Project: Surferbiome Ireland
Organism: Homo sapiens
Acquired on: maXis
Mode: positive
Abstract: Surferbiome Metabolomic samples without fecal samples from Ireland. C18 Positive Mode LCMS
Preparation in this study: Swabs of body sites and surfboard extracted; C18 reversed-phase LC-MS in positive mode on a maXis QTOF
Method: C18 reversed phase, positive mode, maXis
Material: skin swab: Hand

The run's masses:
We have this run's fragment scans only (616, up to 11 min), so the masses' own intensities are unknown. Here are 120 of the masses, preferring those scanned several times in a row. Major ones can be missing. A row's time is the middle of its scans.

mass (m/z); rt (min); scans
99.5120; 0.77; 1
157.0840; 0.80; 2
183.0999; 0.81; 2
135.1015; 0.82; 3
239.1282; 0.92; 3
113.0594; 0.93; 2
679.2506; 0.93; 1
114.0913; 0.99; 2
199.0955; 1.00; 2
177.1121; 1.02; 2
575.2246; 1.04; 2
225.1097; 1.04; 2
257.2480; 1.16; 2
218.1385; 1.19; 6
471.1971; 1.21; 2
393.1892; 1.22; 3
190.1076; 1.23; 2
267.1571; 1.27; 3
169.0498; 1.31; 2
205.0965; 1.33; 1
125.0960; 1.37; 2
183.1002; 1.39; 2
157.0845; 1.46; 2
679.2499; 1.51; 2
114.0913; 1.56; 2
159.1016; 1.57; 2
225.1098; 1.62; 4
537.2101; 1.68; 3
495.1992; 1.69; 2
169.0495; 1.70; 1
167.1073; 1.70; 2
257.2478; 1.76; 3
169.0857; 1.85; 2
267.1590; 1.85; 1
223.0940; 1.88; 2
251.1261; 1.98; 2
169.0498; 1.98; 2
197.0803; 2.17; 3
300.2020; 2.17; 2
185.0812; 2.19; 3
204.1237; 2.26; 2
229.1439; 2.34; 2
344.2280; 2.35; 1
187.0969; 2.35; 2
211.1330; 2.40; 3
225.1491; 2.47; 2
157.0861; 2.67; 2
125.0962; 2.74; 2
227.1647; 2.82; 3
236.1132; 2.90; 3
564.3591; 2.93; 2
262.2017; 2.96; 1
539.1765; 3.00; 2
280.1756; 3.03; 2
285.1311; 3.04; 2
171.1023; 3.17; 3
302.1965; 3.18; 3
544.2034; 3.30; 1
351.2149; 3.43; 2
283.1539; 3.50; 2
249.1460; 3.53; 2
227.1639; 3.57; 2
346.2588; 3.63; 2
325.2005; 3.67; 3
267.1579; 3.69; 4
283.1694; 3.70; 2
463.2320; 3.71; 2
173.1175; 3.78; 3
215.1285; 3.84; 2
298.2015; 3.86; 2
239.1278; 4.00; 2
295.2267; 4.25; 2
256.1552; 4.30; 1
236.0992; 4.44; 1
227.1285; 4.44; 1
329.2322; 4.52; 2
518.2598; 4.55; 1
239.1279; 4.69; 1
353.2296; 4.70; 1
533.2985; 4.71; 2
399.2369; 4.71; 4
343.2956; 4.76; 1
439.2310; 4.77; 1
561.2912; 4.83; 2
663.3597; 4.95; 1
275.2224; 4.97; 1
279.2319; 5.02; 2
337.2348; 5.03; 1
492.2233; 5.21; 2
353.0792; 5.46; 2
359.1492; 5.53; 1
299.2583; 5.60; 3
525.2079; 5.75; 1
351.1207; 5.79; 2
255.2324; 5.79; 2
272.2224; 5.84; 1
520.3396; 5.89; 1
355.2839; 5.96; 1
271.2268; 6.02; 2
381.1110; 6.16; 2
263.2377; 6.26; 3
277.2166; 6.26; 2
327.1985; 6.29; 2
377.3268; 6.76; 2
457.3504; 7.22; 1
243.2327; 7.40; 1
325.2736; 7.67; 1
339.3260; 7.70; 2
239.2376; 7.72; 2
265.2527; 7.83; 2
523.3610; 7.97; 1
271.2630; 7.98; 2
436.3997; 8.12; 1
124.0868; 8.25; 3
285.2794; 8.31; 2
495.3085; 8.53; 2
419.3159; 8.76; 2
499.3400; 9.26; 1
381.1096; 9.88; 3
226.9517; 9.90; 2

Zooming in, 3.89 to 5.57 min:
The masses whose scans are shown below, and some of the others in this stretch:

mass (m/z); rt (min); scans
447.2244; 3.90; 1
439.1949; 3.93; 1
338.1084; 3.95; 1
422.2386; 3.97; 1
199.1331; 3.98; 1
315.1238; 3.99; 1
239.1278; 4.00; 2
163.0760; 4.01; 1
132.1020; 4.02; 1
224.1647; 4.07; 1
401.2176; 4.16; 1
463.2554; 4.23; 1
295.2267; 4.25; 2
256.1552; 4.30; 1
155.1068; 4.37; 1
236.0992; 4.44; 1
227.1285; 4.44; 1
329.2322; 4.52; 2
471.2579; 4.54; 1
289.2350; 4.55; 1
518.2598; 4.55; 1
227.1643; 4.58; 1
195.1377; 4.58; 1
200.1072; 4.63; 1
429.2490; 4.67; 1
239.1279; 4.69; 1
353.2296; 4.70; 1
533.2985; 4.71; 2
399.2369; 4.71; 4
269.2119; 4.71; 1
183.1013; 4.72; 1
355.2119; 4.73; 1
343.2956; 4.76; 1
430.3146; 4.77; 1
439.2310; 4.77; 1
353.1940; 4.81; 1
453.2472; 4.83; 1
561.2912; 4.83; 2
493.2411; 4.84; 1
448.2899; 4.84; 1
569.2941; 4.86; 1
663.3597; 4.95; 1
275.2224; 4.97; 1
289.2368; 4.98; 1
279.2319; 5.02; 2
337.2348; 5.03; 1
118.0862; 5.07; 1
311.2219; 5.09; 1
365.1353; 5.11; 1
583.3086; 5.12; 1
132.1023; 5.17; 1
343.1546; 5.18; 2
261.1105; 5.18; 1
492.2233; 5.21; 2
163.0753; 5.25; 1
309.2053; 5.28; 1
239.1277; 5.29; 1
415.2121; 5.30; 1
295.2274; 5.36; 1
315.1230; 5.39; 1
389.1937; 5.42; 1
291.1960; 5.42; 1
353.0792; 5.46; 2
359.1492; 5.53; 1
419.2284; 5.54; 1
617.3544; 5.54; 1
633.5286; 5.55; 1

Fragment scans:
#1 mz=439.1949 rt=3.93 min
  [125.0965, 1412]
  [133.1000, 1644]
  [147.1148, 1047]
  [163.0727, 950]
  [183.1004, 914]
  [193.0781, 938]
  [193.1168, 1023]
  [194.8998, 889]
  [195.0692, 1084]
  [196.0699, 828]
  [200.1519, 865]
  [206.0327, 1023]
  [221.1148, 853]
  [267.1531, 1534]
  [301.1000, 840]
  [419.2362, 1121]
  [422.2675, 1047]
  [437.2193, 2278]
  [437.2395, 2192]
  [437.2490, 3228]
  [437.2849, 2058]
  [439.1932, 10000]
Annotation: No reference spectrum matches. Formula: undetermined. Fragments with one fitting formula: 125.0965 C8H13O+.

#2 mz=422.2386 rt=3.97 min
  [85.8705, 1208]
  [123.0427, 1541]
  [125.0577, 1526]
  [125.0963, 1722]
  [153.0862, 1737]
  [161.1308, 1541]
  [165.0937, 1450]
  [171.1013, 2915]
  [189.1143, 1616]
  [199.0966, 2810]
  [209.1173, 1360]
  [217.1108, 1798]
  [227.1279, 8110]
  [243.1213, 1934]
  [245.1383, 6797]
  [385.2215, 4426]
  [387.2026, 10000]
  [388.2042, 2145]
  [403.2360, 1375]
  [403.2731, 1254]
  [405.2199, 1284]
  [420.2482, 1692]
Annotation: Tentative composition C19H36NO9+. This ion alone may not settle the call.
Assigned peaks:
387.2026 = C19H31O8+ (loss of H2O + NH3)
245.1383 = C12H21O5+
243.1213 = C12H19O5+
227.1279 = C12H19O4+
217.1108 = C13H15NO2+•
209.1173 = C12H17O3+
199.0966 = C10H15O4+
189.1143 = C12H15NO+•
171.1013 = C9H15O3+
125.0963 = C8H13O+

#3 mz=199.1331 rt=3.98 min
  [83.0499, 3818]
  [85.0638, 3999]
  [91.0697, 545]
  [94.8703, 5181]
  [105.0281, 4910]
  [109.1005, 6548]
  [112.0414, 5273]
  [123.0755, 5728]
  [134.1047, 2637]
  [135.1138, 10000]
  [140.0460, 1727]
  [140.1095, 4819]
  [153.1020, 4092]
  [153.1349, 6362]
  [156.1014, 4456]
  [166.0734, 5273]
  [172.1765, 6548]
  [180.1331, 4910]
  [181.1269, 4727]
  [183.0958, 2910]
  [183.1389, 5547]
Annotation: The ion is C11H19O3+. This ion alone may not settle the call. Some main peaks are unassigned, so the spectrum may be mixed.

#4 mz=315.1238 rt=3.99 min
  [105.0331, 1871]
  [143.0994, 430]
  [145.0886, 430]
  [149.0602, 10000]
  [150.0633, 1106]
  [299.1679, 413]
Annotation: [M+H]+ of C18H18O5; best candidate, uncertain: Diethylene glycol dibenzoate, O=C(OCCOCCOC(=O)c1ccccc1)c1ccccc1.
Candidates for C18H18O5 [M+H]+, with the chance of each:
0.54 Diethylene glycol dibenzoate, O=C(OCCOCCOC(=O)c1ccccc1)c1ccccc1
0.46 something else
Assigned peaks:
149.0602 = C9H9O2+
105.0331 = C7H5O+

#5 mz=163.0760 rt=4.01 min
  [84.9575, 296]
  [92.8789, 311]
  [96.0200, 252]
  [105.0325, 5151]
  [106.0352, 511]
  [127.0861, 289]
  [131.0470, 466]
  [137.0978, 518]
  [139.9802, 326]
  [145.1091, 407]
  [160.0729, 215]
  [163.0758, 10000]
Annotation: The ion is C10H11O2+. A better scan would help confirm this.
Candidates for C10H10O2 [M+H]+, with the chance of each:
0.12 Allyl benzoate, C=CCOC(=O)c1ccccc1
0.08 1-(7-methoxycyclohepta-1,3,4,6-tetraen-1-yl)ethanone, COC1=CC=C=CC=C1C(C)=O
0.08 Benzoylacetone, CC(=O)CC(=O)c1ccccc1
0.04 1-hexa-1,3,5-triynoxybutan-2-ol, C#CC#CC#COCC(O)CC
0.03 [6-(2-methoxyethenyl)cyclohexa-2,4-dien-1-ylidene]methanone, COC=CC1C=CC=CC1=C=O
0.65 something else
Assigned peaks:
163.0758 = C10H11O2+ precursor
105.0325 = C7H5O+ (loss of C3H6O)

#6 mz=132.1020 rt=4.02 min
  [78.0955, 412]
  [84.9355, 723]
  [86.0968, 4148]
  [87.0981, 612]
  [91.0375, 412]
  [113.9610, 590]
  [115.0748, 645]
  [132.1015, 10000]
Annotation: [M+H]+ of C6H13NO2; a weak lead is Leucine, CC(C)CC(N)C(=O)O or something close to it. Likely class: Carboxylic acids and derivatives.
Assigned peaks:
132.1015 = C6H14NO2+ precursor
115.0748 = C6H11O2+ (loss of NH3)
86.0968 = C5H12N+ (loss of CH2O2)

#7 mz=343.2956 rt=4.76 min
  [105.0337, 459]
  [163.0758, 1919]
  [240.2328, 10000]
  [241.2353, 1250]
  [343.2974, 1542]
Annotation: The ion is C19H39N2O3+. Likely class: Carboxylic acids and derivatives.
Assigned peaks:
343.2974 = C19H39N2O3+ precursor
240.2328 = C15H30NO+
163.0758 = C10H11O2+
105.0337 = C7H5O+

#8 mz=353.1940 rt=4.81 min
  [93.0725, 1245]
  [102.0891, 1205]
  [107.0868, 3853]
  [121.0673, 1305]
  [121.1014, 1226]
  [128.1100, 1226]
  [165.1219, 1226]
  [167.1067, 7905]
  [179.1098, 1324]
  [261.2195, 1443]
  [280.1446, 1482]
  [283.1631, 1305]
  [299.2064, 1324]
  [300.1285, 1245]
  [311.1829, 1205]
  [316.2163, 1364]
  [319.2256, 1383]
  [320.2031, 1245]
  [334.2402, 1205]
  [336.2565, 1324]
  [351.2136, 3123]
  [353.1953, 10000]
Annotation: Tentative composition C17H30NaO6+. This ion alone may not settle the call.

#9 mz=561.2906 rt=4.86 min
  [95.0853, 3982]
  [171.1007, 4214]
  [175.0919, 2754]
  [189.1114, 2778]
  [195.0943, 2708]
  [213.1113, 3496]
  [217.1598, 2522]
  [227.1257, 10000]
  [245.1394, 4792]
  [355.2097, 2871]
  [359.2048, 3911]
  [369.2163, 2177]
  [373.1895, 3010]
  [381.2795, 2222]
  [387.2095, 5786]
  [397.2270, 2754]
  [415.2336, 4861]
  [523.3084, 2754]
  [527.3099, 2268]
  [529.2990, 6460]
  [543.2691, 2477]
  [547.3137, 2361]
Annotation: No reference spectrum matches. Formula: undetermined. Mass differences fit C6H10O4 to 415.2336. Fragments with one fitting formula: 95.0853 C7H11+.

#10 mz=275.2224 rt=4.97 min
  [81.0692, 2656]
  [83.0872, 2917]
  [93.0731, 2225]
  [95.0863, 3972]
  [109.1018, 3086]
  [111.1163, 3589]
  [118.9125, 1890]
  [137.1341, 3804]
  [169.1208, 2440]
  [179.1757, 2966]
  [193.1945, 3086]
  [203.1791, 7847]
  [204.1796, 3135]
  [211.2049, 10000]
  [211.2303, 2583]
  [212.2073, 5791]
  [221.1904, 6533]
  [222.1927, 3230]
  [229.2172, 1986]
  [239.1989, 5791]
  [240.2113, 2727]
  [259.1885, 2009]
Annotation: The ion is C15H31O4+.

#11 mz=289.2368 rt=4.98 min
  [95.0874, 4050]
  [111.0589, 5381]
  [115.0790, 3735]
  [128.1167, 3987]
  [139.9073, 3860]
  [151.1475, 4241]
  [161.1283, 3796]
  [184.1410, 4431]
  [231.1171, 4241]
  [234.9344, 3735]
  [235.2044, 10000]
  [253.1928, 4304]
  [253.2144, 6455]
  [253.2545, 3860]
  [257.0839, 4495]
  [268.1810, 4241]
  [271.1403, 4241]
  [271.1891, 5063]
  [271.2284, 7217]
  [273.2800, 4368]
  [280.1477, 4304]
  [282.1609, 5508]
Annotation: Tentative composition C16H33O4+. Some main peaks are unassigned, so the spectrum may be mixed.

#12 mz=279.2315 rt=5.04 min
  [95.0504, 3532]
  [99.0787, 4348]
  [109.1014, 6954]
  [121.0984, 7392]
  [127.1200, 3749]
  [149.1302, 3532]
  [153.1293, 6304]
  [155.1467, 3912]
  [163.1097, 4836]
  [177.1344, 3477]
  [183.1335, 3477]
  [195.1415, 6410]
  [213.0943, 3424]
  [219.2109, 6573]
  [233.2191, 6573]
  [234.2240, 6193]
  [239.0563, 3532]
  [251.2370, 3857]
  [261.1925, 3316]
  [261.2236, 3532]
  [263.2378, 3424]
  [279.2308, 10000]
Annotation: Tentative composition C18H31O2+. Some main peaks are unassigned, so the spectrum may be mixed.

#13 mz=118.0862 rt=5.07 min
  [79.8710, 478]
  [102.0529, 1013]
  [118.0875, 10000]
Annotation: Tentative composition C5H12NO2+. A better scan would help confirm this.

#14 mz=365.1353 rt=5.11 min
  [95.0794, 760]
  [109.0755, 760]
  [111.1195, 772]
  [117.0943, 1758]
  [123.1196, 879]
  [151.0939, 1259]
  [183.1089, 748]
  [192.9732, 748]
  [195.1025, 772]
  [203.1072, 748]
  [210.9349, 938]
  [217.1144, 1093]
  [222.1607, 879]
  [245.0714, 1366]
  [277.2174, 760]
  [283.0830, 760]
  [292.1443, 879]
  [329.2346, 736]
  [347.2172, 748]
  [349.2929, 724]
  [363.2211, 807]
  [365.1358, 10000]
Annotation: Tentative composition C20H22NaO5+. A better scan would help confirm this.

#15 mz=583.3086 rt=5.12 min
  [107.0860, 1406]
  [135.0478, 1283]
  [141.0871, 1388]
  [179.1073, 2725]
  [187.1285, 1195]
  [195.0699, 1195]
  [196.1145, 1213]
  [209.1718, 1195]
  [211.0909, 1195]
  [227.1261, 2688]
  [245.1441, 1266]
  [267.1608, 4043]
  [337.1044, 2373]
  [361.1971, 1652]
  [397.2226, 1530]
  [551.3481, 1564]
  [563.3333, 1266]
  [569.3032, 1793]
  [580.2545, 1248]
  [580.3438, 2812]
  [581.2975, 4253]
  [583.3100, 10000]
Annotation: Tentative composition C28H48NaO11+. This ion alone may not settle the call.

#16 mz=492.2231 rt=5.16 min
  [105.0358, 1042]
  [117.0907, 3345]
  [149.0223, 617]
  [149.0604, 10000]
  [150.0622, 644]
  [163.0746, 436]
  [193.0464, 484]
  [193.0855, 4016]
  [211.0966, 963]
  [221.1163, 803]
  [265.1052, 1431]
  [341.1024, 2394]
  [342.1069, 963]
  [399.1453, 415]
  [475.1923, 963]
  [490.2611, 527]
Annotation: Likely formula C25H30O9 ([M+NH4]+, ion C25H34NO9+). A better scan would help confirm this.
Assigned peaks:
399.1453 = C22H23O7+
221.1163 = C13H17O3+
211.0966 = C11H15O4+
193.0855 = C11H13O3+
163.0746 = C10H11O2+
149.0604 = C9H9O2+
149.0223 = C8H5O3+
117.0907 = C6H13O2+

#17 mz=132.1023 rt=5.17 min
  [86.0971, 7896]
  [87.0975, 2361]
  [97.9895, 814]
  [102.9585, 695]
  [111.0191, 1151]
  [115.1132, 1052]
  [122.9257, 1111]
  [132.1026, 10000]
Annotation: Likely formula C6H13NO2 ([M+H]+, ion C6H14NO2+). A better scan would help confirm this.
Candidates for C6H13NO2 [M+H]+, with the chance of each:
0.23 Leucine, CC(C)CC(N)C(=O)O
0.77 something else
Assigned peaks:
132.1026 = C6H14NO2+ precursor
86.0971 = C5H12N+ (loss of CH2O2)

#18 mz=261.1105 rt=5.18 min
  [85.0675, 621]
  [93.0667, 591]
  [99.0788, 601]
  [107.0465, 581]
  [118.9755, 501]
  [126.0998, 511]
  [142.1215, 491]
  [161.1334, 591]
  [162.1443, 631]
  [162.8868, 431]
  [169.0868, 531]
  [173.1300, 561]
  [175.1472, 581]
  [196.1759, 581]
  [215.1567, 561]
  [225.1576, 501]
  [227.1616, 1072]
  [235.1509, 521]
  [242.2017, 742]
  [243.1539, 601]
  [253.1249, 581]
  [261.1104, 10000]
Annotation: Tentative composition C13H18NaO4+. A better scan would help confirm this.

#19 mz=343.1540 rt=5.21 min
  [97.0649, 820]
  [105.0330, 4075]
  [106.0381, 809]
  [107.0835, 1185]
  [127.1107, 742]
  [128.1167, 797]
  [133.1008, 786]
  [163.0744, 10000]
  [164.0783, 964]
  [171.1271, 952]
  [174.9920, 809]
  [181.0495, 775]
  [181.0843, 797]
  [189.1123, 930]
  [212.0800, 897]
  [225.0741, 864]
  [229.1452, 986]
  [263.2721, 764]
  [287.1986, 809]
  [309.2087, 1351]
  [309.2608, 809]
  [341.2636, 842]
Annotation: Likely Di(propylene glycol) dibenzoate, CC(COCC(C)OC(=O)c1ccccc1)OC(=O)c1ccccc1 or a close isomer (C20H22O5, [M+H]+).
Candidates for C20H22O5 [M+H]+, with the chance of each:
0.43 Di(propylene glycol) dibenzoate, CC(COCC(C)OC(=O)c1ccccc1)OC(=O)c1ccccc1
0.12 2-(2-benzoyloxypropoxy)propyl benzoate, CC(COC(=O)c1ccccc1)OCC(C)OC(=O)c1ccccc1
0.09 3-(3-benzoyloxypropoxy)propyl benzoate, O=C(OCCCOCCCOC(=O)c1ccccc1)c1ccccc1
0.36 something else
Assigned peaks:
189.1123 = C9H17O4+
181.0495 = C9H9O4+
163.0744 = C10H11O2+
133.1008 = C10H13+
127.1107 = C8H15O+
105.0330 = C7H5O+
97.0649 = C6H9O+

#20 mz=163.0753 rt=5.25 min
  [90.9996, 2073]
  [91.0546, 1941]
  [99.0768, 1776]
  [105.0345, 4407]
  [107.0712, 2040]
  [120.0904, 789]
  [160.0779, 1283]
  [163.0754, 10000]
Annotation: The ion is C10H11O2+. May be an in-source fragment.

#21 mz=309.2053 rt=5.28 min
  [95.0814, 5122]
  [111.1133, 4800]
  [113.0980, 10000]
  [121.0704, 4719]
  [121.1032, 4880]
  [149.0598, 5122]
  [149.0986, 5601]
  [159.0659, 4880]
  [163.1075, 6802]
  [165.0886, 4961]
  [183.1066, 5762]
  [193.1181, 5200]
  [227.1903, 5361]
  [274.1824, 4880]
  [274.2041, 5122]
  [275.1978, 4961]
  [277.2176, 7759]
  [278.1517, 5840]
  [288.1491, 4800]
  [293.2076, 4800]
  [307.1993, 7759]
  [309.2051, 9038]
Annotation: Tentative composition C18H29O4+. A better scan would help confirm this. Some main peaks are unassigned, so the spectrum may be mixed.

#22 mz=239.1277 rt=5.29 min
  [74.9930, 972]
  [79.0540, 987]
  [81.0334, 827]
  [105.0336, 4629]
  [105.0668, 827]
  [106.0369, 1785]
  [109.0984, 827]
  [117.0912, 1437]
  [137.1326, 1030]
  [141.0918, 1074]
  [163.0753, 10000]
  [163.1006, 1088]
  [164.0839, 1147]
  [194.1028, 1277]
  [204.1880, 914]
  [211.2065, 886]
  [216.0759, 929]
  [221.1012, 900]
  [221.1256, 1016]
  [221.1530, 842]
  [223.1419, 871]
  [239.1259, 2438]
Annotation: Likely formula C13H18O4 ([M+H]+, ion C13H19O4+). Likely class: Benzene and substituted derivatives.
Candidates for C13H18O4 [M+H]+, with the chance of each:
0.38 1-(2-hydroxypropoxy)propan-2-yl benzoate, CC(O)COCC(C)OC(=O)c1ccccc1
0.11 1-(1-hydroxypropan-2-yloxy)propan-2-yl benzoate, CC(CO)OCC(C)OC(=O)c1ccccc1
0.51 something else
Assigned peaks:
239.1259 = C13H19O4+ precursor
164.0839 = C10H12O2+•
163.0753 = C10H11O2+ (loss of C3H8O2)
141.0918 = C8H13O2+ (loss of C5H6O2)
137.1326 = C10H17+
117.0912 = C6H13O2+
105.0336 = C7H5O+
81.0334 = C5H5O+
79.0540 = C6H7+

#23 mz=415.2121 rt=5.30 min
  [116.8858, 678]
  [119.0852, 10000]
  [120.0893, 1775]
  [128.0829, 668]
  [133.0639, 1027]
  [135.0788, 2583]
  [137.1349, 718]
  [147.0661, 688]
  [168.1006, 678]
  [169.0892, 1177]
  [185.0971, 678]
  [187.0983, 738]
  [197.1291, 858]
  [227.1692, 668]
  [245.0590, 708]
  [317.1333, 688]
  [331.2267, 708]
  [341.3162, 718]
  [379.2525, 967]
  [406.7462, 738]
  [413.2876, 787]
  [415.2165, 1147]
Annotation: Likely formula C24H30O6 ([M+H]+, ion C24H31O6+).
Assigned peaks:
415.2165 = C24H31O6+ precursor
331.2267 = C21H31O3+ (loss of C3O3)
185.0971 = C13H13O+
147.0661 = C6H11O4+
133.0639 = C9H9O+
119.0852 = C9H11+

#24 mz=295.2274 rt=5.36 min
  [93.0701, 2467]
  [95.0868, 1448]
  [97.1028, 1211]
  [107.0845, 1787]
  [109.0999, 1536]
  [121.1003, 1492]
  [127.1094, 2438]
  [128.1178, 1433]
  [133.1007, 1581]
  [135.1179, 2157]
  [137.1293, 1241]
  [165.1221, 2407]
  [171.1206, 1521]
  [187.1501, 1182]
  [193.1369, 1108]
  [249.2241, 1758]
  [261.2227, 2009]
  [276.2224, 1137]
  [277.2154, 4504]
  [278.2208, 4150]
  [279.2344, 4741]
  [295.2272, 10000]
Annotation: The ion is C18H31O3+. A better scan would help confirm this.

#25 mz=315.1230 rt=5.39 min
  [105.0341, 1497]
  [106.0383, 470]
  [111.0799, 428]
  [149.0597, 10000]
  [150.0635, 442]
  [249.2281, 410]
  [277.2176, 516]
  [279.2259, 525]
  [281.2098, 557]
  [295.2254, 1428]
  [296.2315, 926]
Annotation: Likely formula C18H18O5 ([M+H]+, ion C18H19O5+).
Candidates for C18H18O5 [M+H]+, with the chance of each:
0.19 Diethylene glycol dibenzoate, O=C(OCCOCCOC(=O)c1ccccc1)c1ccccc1
0.81 something else
Assigned peaks:
149.0597 = C9H9O2+
111.0799 = C7H11O+
105.0341 = C7H5O+

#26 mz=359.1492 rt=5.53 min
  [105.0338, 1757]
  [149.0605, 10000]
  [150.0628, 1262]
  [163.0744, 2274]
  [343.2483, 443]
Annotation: [M+H]+ of C20H22O6; a weak lead is Triethylene glycol dibenzoate, O=C(OCCOCCOCCOC(=O)c1ccccc1)c1ccccc1 or something close to it. A better scan would help confirm this.
Candidates for C20H22O6 [M+H]+, with the chance of each:
0.39 Triethylene glycol dibenzoate, O=C(OCCOCCOCCOC(=O)c1ccccc1)c1ccccc1
0.61 something else
Assigned peaks:
163.0744 = C10H11O2+
149.0605 = C9H9O2+
105.0338 = C7H5O+

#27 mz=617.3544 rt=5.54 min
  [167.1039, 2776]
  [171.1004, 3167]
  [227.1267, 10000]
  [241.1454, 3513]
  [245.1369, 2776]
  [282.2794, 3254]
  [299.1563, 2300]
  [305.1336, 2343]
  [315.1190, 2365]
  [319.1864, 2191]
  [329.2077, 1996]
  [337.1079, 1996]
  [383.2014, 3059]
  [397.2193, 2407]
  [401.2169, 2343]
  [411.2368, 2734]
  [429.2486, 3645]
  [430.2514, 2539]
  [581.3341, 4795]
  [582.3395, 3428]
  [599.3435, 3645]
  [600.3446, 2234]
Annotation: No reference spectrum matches. Formula: undetermined. Mass differences fit H2O to 599.3435, 2 H2O to 581.3341.

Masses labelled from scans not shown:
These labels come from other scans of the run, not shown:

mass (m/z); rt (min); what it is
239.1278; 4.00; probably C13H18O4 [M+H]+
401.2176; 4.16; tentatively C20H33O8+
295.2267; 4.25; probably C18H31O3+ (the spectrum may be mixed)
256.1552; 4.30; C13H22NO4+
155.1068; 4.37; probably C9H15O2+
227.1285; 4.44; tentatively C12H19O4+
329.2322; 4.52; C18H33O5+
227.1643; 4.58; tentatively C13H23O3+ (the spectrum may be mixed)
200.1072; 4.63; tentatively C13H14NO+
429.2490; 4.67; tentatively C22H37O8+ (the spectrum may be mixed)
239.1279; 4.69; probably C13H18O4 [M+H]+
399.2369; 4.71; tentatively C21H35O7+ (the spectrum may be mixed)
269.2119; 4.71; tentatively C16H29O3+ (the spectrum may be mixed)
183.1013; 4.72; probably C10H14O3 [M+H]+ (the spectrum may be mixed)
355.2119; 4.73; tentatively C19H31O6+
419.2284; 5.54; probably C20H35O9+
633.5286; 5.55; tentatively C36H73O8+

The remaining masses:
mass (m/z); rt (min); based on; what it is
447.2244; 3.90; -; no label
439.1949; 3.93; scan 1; no label
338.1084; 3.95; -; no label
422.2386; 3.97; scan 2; tentatively C19H36NO9+
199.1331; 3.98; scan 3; probably C11H19O3+ (the spectrum may be mixed)
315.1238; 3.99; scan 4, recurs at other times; tentatively Diethylene glycol dibenzoate, C18H18O5 [M+H]+, usually a lab contaminant (perhaps background, or a peak's tail)
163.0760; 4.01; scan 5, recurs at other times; probably C10H11O2+ (perhaps background, or a peak's tail)
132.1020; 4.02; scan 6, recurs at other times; tentatively Leucine or an isomer, C6H13NO2 [M+H]+ (perhaps background, or a peak's tail)
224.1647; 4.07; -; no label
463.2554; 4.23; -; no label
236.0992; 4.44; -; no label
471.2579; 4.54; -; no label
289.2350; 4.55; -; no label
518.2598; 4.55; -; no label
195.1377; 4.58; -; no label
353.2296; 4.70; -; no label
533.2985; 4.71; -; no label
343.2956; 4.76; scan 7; C19H39N2O3+
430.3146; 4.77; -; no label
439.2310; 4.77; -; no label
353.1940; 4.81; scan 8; tentatively C17H30NaO6+
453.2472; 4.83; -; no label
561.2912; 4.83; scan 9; no label
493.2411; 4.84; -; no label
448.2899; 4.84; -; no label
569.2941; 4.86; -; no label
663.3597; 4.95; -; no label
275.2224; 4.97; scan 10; probably C15H31O4+
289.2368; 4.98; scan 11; tentatively C16H33O4+ (the spectrum may be mixed)
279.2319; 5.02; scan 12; tentatively C18H31O2+ (the spectrum may be mixed)
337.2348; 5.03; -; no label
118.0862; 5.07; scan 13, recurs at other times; tentatively C5H12NO2+ (perhaps background, or a peak's tail)
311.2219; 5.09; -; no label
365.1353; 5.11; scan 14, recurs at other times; tentatively C20H22NaO5+ (perhaps background, or a peak's tail)
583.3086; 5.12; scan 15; tentatively C28H48NaO11+
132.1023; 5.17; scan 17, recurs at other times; probably C6H13NO2 [M+H]+ (perhaps background, or a peak's tail)
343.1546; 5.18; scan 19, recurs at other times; likely Di(propylene glycol) dibenzoate or an isomer, C20H22O5 [M+H]+, usually a lab contaminant (perhaps background, or a peak's tail)
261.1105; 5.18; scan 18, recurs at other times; tentatively C13H18NaO4+ (perhaps background, or a peak's tail)
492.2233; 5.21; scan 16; probably C25H30O9 [M+NH4]+
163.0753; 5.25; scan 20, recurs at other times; probably C10H11O2+ (perhaps background, or a peak's tail)
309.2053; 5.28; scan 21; tentatively C18H29O4+ (the spectrum may be mixed)
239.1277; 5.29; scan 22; probably C13H18O4 [M+H]+
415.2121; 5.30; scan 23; probably C24H30O6 [M+H]+
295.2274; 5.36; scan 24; probably C18H31O3+
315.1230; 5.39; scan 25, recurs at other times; probably C18H18O5 [M+H]+ (perhaps background, or a peak's tail)
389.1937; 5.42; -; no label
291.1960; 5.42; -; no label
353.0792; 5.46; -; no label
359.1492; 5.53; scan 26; tentatively Triethylene glycol dibenzoate or an isomer, C20H22O6 [M+H]+, usually a lab contaminant
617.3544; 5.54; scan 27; no label